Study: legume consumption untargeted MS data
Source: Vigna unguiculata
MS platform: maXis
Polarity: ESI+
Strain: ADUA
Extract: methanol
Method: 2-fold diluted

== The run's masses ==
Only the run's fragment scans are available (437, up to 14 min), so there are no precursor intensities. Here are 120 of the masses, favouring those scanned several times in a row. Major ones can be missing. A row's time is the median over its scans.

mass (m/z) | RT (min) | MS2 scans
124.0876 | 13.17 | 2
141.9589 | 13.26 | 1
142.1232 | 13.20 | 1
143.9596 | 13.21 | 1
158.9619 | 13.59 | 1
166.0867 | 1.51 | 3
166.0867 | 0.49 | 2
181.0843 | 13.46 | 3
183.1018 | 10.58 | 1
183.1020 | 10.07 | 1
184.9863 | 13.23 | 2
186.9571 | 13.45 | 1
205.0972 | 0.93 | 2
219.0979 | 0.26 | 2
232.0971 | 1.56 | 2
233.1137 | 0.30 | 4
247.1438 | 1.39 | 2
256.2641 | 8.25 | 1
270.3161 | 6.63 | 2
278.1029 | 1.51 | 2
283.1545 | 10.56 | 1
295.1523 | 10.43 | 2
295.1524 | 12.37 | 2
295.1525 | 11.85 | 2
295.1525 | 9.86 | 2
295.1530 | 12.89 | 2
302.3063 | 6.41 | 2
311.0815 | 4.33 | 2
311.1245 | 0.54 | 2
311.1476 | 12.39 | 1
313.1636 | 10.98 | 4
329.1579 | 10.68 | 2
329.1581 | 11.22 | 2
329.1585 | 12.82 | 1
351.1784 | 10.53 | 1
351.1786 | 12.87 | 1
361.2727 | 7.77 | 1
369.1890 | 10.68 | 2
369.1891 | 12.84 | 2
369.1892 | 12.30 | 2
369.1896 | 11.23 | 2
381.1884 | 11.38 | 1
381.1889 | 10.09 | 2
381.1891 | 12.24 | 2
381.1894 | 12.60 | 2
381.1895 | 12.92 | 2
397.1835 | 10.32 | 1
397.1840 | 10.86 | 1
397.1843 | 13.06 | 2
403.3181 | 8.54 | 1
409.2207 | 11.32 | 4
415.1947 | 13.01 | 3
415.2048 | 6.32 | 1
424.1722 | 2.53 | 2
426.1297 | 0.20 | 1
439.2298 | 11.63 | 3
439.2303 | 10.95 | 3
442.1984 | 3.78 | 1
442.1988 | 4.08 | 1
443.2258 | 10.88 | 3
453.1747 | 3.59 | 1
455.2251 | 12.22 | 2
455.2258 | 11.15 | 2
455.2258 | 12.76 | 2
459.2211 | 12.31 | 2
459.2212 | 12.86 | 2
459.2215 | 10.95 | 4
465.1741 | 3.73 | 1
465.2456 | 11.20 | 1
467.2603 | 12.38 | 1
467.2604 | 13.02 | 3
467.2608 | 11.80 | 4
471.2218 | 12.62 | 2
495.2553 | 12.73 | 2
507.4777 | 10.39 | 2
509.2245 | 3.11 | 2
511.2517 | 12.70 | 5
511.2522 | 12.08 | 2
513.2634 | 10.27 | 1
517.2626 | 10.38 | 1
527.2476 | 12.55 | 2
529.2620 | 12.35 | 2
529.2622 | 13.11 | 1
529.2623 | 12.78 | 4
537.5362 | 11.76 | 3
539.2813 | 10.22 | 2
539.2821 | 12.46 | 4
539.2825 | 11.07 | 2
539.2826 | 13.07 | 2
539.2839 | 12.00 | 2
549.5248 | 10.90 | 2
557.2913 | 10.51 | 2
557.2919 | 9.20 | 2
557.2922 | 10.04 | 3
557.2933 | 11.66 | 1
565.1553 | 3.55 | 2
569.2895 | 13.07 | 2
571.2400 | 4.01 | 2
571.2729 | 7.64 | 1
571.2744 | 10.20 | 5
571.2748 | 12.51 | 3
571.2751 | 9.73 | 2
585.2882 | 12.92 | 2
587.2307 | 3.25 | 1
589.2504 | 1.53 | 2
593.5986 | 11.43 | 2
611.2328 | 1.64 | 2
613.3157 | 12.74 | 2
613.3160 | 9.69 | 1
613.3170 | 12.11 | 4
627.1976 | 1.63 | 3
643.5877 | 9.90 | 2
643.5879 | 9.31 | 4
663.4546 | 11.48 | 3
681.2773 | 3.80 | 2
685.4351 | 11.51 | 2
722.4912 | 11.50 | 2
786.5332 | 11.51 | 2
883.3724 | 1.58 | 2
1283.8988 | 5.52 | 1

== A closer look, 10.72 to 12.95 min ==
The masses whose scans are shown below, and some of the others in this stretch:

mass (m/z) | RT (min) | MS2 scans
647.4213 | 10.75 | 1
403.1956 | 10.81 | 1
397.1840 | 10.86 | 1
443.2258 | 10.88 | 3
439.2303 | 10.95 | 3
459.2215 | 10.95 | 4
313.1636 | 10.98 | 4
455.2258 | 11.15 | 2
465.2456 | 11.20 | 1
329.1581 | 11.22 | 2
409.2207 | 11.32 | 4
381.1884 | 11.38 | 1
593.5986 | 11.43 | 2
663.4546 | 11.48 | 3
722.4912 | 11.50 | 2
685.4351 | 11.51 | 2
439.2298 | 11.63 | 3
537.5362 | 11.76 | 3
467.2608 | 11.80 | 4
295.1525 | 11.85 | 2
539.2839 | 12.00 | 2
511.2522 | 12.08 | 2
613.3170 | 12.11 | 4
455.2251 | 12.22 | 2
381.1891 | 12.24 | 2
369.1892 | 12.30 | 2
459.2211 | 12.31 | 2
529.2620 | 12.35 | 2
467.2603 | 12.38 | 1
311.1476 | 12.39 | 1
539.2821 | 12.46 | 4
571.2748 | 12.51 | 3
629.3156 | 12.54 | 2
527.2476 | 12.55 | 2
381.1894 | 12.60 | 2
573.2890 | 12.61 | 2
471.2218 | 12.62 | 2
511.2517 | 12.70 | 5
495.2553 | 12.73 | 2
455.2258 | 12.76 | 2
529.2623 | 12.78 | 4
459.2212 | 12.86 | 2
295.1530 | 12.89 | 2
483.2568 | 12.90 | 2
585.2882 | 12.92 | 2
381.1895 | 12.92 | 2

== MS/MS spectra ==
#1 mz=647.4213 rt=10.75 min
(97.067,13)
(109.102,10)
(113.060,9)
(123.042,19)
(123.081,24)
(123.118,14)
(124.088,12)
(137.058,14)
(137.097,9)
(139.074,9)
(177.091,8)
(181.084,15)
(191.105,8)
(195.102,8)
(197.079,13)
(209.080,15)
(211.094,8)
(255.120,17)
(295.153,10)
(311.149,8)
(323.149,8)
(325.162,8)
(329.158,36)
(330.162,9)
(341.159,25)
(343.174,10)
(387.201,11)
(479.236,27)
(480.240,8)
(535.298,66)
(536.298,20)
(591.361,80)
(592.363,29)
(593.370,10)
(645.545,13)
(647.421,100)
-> Mass differences fit C4H8 to 591.361. Fragments with one fitting formula: 123.118 C9H15+, 113.060 C6H9O2+, 109.102 C8H13+. No formula scored well. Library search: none.

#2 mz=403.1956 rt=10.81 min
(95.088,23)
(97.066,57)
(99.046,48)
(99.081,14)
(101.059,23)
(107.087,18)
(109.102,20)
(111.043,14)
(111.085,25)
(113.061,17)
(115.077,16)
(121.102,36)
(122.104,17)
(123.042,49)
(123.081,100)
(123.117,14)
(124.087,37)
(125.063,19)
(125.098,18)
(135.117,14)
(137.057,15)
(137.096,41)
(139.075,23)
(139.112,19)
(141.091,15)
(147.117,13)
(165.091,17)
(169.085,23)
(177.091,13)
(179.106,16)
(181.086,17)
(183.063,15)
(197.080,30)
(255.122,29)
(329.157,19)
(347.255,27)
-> Fragments with one fitting formula: 147.117 C11H15+, 135.117 C10H15+, 123.117 C9H15+, 113.061 C6H9O2+, 109.102 C8H13+, 99.081 C6H11O+. No formula scored well. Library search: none.

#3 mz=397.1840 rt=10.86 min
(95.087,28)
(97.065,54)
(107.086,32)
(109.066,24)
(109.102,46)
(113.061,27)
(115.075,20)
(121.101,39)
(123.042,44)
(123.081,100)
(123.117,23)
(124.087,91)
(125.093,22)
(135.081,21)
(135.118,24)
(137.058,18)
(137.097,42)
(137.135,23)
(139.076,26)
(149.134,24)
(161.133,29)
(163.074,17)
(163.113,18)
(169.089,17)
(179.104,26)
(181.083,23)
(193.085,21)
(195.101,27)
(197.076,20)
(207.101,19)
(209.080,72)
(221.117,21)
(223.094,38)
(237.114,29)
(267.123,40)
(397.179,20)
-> Fragments with one fitting formula: 163.113 C11H15O+, 161.133 C12H17+, 149.134 C11H17+, 135.118 C10H15+, 124.087 C6H10N3+, 123.117 C9H15+, 113.061 C6H9O2+, 109.102 C8H13+, 109.066 C7H9O+, 107.086 C8H11+. Tentative formulas, best first: C18H30NaO8+, score 0.18. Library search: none.

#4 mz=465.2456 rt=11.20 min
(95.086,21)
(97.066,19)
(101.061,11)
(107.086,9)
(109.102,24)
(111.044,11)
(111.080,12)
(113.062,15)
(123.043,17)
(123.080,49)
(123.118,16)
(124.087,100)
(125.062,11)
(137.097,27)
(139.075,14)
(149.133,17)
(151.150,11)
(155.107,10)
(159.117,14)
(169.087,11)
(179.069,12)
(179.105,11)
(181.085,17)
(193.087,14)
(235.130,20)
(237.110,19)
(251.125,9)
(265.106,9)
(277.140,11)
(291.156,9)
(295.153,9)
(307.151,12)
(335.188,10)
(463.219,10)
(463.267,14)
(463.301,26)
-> Fragments with one fitting formula: 159.117 C12H15+, 149.133 C11H17+, 124.087 C6H10N3+, 123.118 C9H15+, 109.102 C8H13+, 107.086 C8H11+, 101.061 C5H9O2+, 97.066 C6H9O+, 95.086 C7H11+. Tentative formulas, best first: C21H33N6O6+, score 0.49. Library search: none.

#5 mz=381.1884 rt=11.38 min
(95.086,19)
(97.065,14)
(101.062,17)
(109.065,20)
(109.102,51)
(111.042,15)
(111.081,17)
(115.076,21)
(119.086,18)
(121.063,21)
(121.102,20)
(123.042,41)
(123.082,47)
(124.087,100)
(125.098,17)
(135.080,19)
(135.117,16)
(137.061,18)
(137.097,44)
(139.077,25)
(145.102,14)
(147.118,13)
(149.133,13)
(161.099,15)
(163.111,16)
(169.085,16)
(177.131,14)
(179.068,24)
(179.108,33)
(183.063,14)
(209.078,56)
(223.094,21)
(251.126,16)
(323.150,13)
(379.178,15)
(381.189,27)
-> Tentative composition C18H30NaO7+. The call may need more than this one scan.
Peak assignments:
- 95.086 C7H11+
- 97.065 C6H9O+
- 109.065 C7H9O+
- 109.102 C8H13+
- 111.042 C4H8NaO2+
- 111.081 C7H11O+
- 115.076 C6H11O2+
- 119.086 C9H11+
- 135.080 C9H11O+
- 135.117 C10H15+
- 145.102 C11H13+
- 147.118 C11H15+
- 149.133 C11H17+
- 163.111 C9H16NaO+
- 223.094 C10H16NaO4+ loss of C8H14O3
- 381.189 C18H30NaO7+ (precursor)

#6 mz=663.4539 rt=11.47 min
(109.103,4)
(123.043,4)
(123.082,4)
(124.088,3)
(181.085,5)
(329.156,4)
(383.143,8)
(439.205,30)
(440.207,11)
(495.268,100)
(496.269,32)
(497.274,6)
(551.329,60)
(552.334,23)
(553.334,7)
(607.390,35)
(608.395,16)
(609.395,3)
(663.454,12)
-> [M+H]+, C42H63O4P, CC(C)(C)c1ccc(OP(=O)(Oc2ccc(C(C)(C)C)cc2C(C)(C)C)Oc2ccc(C(C)(C)C)cc2C(C)(C)C)c(C(C)(C)C)c1, Tris(2,4-di-tert-butylphenyl)phosphate [level 2].
Peak assignments:
- 383.143 C22H24O4P+
- 439.205 C26H32O4P+
- 495.268 C30H40O4P+ loss of C12H24
- 551.329 C34H48O4P+ loss of C8H16
- 607.390 C38H56O4P+ loss of C4H8
- 663.454 C42H64O4P+ (precursor)

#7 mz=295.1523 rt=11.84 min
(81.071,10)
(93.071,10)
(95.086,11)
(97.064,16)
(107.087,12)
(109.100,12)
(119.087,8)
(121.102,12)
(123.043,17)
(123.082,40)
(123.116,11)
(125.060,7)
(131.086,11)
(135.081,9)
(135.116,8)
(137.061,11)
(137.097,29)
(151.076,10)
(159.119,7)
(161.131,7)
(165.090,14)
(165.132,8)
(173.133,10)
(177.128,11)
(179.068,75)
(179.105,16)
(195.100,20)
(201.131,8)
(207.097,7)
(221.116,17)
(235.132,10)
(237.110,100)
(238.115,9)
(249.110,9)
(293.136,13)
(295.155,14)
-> Fragments with one fitting formula: 135.116 C10H15+, 131.086 C10H11+, 123.116 C9H15+, 119.087 C9H11+, 107.087 C8H11+, 95.086 C7H11+, 93.071 C7H9+, 81.071 C6H9+. Tentative formulas, best first: C14H22F3O3+, score 0.19. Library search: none.

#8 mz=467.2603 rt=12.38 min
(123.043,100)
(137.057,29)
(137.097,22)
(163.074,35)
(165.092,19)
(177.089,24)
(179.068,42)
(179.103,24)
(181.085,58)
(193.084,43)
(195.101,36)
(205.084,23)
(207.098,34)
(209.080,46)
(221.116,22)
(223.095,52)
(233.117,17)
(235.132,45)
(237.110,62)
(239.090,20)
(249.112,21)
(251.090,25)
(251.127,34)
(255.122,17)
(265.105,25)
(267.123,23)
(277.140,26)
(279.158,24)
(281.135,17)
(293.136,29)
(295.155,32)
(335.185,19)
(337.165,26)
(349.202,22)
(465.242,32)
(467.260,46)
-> No formula scored well. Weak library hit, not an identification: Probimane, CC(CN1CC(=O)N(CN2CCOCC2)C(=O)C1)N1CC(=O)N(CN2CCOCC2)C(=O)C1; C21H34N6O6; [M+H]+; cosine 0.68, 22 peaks.

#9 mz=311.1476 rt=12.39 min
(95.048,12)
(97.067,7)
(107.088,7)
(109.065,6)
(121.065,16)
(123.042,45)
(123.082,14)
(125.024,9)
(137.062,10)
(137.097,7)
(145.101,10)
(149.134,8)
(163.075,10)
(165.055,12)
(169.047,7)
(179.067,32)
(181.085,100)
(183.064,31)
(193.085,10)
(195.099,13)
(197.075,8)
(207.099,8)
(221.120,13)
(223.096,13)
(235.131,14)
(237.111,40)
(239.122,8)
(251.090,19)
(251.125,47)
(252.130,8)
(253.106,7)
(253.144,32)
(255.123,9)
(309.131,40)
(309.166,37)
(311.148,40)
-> Tentative composition C14H24NaO6+. The call may need more than this one scan.
Peak assignments:
- 95.048 C4H8NaO+
- 109.065 C7H9O+
- 125.024 C6H5O3+
- 145.101 C11H13+
- 165.055 C9H9O3+
- 169.047 C6H10NaO4+ loss of C8H14O2
- 207.099 C10H16NaO3+ loss of C4H8O3
- 251.090 C11H16NaO5+ loss of C3H8O
- 253.106 C11H18NaO5+ loss of C3H6O
- 253.144 C14H21O4+
- 311.148 C14H24NaO6+ (precursor)

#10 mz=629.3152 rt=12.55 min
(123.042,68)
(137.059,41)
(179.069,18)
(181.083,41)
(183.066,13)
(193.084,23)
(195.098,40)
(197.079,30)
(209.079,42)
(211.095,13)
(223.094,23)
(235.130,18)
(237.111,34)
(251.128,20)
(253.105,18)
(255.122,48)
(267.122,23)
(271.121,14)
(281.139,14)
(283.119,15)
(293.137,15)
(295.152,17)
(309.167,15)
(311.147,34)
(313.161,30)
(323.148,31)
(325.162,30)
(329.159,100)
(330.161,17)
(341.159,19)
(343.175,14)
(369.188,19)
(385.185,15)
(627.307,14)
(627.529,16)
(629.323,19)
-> Tentative formulas, best first: C29H50NaO13+, score 0.12. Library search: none.

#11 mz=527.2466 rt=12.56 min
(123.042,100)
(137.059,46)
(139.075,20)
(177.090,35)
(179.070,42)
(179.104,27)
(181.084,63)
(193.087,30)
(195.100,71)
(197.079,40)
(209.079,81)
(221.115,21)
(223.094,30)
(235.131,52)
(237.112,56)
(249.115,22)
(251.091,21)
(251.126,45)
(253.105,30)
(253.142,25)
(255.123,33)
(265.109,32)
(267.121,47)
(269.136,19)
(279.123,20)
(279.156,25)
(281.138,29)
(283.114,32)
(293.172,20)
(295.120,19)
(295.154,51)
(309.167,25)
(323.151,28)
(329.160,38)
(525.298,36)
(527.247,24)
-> Tentative composition C24H40NaO11+. The call may need more than this one scan.
Peak assignments:
- 221.115 C11H18NaO3+
- 223.094 C10H16NaO4+
- 253.105 C11H18NaO5+
- 253.142 C12H22NaO4+
- 265.109 C14H17O5+
- 269.136 C12H22NaO5+
- 279.156 C14H24NaO4+
- 283.114 C21H15O+
- 293.172 C15H26NaO4+
- 295.120 C15H19O6+
- 309.167 C15H26NaO5+
- 323.151 C17H23O6+
- 527.247 C24H40NaO11+ (precursor)

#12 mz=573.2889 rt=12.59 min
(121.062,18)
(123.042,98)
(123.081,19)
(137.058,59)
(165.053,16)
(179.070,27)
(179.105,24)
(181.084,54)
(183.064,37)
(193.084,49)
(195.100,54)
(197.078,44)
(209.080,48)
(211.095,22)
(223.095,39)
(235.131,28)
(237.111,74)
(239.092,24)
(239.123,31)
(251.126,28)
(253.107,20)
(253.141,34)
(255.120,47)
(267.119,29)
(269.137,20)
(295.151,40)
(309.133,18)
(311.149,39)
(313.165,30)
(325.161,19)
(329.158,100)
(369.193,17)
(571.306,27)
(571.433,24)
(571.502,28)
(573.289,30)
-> Tentative formulas, best first: C26H46NaO12+, score 0.09. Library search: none.

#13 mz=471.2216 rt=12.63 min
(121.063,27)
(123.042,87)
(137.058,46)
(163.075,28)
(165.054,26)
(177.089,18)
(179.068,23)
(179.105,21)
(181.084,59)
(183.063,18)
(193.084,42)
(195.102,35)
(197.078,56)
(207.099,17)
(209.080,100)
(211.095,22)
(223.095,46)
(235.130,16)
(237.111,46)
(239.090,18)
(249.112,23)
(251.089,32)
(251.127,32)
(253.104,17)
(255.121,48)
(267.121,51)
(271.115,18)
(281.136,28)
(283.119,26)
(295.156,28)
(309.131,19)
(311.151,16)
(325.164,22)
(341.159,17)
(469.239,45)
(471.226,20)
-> Mass differences fit C6H10O4 to 325.164. Tentative formulas, best first: C21H36NaO10+, score 0.08. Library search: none.

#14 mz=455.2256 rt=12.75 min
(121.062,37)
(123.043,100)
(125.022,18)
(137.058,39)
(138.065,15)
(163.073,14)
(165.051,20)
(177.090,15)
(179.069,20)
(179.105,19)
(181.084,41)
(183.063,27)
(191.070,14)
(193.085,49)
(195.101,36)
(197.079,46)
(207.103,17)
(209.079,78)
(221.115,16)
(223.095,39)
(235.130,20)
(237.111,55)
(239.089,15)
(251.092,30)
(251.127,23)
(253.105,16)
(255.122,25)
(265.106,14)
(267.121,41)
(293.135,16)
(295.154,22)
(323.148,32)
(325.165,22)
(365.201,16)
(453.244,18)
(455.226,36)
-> C21H36NaO9+; most likely C21H36O9 as [M+Na]+. No structure assigned.
Peak assignments:
- 125.022 C4H6NaO3+
- 163.073 C8H12NaO2+
- 191.070 C11H11O3+
- 207.103 C12H15O3+
- 221.115 C11H18NaO3+
- 223.095 C10H16NaO4+
- 239.089 C10H16NaO5+
- 253.105 C11H18NaO5+
- 265.106 C12H18NaO5+ loss of C9H18O4
- 323.148 C15H24NaO6+ loss of C6H12O3
- 455.226 C21H36NaO9+ (precursor)

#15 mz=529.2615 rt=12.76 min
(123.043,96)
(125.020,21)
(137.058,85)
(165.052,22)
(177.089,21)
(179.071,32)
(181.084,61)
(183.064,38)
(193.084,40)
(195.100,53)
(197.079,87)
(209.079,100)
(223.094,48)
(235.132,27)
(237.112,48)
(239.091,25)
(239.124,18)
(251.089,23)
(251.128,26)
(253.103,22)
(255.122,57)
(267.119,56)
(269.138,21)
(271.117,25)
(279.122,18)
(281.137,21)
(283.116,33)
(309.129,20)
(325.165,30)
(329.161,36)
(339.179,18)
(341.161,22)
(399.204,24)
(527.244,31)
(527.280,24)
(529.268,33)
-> Tentative formulas, best first: C24H42NaO11+, score 0.10. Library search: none.

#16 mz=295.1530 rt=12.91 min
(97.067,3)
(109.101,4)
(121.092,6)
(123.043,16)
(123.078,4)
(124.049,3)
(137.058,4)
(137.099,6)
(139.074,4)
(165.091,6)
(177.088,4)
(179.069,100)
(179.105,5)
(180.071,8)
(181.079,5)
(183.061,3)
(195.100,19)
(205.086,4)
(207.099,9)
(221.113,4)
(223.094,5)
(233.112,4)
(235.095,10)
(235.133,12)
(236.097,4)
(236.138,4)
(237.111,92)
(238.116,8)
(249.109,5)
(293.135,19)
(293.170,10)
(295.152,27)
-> Tentative composition C14H24NaO5+.
Ranked candidates for C14H24O5 [M+Na]+:
- 1,2-bis[(4S)-2,2-dimethyl-1,3-dioxolan-4-yl]but-3-en-2-ol, C=CC(O)(CC1COC(C)(C)O1)C1COC(C)(C)O1 (0.16)
- something else (0.84)
Peak assignments:
- 109.101 C8H13+ loss of C6H11NaO5
- 139.074 C6H12NaO2+ loss of C8H12O3
- 165.091 C10H13O2+
- 207.099 C10H16NaO3+ loss of C4H8O2
- 223.094 C10H16NaO4+ loss of C4H8O
- 235.095 C11H16NaO4+ loss of C3H8O

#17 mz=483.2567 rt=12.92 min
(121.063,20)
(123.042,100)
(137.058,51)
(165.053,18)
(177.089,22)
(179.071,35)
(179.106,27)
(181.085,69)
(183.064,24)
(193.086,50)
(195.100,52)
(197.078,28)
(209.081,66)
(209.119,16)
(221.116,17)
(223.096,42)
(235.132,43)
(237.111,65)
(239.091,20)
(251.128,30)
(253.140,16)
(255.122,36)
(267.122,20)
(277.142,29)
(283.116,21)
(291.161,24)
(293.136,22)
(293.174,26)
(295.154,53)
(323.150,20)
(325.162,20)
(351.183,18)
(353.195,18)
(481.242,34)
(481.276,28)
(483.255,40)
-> Tentative formulas, best first: C23H40NaO9+, score 0.15. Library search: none.

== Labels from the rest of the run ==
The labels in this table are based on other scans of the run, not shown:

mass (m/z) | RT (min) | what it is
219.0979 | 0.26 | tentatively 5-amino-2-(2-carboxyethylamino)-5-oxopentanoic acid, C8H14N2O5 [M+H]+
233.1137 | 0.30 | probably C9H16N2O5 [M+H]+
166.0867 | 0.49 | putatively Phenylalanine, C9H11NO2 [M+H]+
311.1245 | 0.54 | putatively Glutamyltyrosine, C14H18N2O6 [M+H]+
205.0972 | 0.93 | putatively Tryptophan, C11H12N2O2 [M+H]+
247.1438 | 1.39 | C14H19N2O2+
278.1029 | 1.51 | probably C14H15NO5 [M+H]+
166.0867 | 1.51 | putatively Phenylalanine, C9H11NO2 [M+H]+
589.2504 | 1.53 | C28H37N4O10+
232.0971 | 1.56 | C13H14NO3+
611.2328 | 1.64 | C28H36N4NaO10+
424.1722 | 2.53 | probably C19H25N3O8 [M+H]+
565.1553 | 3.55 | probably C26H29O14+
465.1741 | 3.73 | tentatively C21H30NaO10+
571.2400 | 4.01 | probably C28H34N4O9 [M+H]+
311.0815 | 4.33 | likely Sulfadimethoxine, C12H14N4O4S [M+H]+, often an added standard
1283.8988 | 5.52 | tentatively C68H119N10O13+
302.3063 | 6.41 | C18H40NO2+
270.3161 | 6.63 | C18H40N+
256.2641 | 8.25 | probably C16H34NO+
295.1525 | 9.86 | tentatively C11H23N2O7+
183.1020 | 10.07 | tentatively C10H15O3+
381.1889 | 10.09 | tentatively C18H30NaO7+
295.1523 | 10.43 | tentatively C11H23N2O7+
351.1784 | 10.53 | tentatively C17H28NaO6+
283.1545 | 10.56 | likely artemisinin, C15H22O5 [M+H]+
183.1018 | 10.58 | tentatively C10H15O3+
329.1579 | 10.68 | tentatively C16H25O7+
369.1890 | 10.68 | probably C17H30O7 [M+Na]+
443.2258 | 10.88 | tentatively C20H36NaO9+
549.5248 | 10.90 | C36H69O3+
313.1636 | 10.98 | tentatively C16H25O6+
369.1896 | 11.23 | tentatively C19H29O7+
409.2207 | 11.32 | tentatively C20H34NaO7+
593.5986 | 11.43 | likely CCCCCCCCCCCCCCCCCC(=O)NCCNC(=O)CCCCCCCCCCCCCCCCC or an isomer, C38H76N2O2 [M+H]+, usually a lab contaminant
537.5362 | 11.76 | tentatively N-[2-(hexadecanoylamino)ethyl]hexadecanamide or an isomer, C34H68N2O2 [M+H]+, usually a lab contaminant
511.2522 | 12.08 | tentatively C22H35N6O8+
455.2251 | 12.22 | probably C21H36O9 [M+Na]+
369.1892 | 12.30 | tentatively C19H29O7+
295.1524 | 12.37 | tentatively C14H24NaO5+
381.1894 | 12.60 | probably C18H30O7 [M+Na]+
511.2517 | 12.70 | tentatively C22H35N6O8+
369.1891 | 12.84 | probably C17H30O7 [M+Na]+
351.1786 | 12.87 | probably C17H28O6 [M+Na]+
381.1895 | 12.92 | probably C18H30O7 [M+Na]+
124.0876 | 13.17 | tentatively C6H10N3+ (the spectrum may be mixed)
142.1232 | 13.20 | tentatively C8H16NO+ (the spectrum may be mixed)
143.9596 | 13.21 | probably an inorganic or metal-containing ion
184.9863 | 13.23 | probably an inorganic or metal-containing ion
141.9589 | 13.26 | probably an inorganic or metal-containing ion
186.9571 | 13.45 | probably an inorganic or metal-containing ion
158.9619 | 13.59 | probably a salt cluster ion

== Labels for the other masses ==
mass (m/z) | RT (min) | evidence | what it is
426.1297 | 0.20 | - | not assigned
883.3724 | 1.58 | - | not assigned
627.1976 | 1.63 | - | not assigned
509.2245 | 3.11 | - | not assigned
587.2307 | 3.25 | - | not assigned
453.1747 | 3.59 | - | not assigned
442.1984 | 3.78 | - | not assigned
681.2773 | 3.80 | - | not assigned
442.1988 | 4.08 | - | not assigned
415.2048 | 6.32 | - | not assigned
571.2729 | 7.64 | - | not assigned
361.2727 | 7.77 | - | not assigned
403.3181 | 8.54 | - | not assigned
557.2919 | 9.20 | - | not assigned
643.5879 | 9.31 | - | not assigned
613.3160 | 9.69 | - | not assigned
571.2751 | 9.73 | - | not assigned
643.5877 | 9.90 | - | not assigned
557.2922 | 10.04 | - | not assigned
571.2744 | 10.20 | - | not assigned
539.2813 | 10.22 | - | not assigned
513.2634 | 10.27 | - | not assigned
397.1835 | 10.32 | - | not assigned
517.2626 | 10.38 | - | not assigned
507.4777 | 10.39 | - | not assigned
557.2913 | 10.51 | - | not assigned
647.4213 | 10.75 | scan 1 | not assigned
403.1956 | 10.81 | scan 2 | not assigned
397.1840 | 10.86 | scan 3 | not assigned
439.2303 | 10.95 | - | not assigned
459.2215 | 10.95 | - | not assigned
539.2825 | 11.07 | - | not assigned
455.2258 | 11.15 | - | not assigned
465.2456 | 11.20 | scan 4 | not assigned
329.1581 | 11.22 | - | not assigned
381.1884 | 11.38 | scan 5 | tentatively C18H30NaO7+
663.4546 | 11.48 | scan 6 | putatively Tris(2,4-di-tert-butylphenyl)phosphate, C42H63O4P [M+H]+, usually a lab contaminant
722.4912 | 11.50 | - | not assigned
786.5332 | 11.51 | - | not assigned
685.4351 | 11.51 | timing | probably [M+Na]+ of the molecule that gives 663.4546 (putatively Tris(2,4-di-tert-butylphenyl)phosphate), usually a lab contaminant
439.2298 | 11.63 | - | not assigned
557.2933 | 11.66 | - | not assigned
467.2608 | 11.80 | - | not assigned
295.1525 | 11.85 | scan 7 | not assigned
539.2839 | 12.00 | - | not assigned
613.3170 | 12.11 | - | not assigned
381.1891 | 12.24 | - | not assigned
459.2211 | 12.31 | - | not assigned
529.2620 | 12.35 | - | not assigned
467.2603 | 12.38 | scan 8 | not assigned
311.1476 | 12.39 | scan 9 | tentatively C14H24NaO6+
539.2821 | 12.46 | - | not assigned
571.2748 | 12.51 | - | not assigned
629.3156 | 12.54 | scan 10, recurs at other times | not assigned (perhaps background, or a peak's tail)
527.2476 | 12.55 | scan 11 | tentatively C24H40NaO11+
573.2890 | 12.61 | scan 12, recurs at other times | not assigned (perhaps background, or a peak's tail)
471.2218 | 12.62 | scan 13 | not assigned
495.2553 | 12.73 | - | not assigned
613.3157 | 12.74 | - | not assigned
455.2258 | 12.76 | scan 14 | probably C21H36O9 [M+Na]+
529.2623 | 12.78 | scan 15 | not assigned
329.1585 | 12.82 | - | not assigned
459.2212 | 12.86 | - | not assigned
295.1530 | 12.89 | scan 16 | tentatively C14H24NaO5+
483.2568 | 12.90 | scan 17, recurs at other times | not assigned (perhaps background, or a peak's tail)
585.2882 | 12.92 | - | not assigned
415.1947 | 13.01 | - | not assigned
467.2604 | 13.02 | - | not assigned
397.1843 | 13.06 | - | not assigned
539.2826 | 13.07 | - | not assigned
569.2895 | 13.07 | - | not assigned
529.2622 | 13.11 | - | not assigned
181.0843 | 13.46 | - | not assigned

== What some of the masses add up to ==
- At 11.48 min, 2 masses probably come from one molecule, putatively Tris(2,4-di-tert-butylphenyl)phosphate (C42H63O4P), usually a lab contaminant: 663.4546 [M+H]+ and 685.4351 [M+Na]+.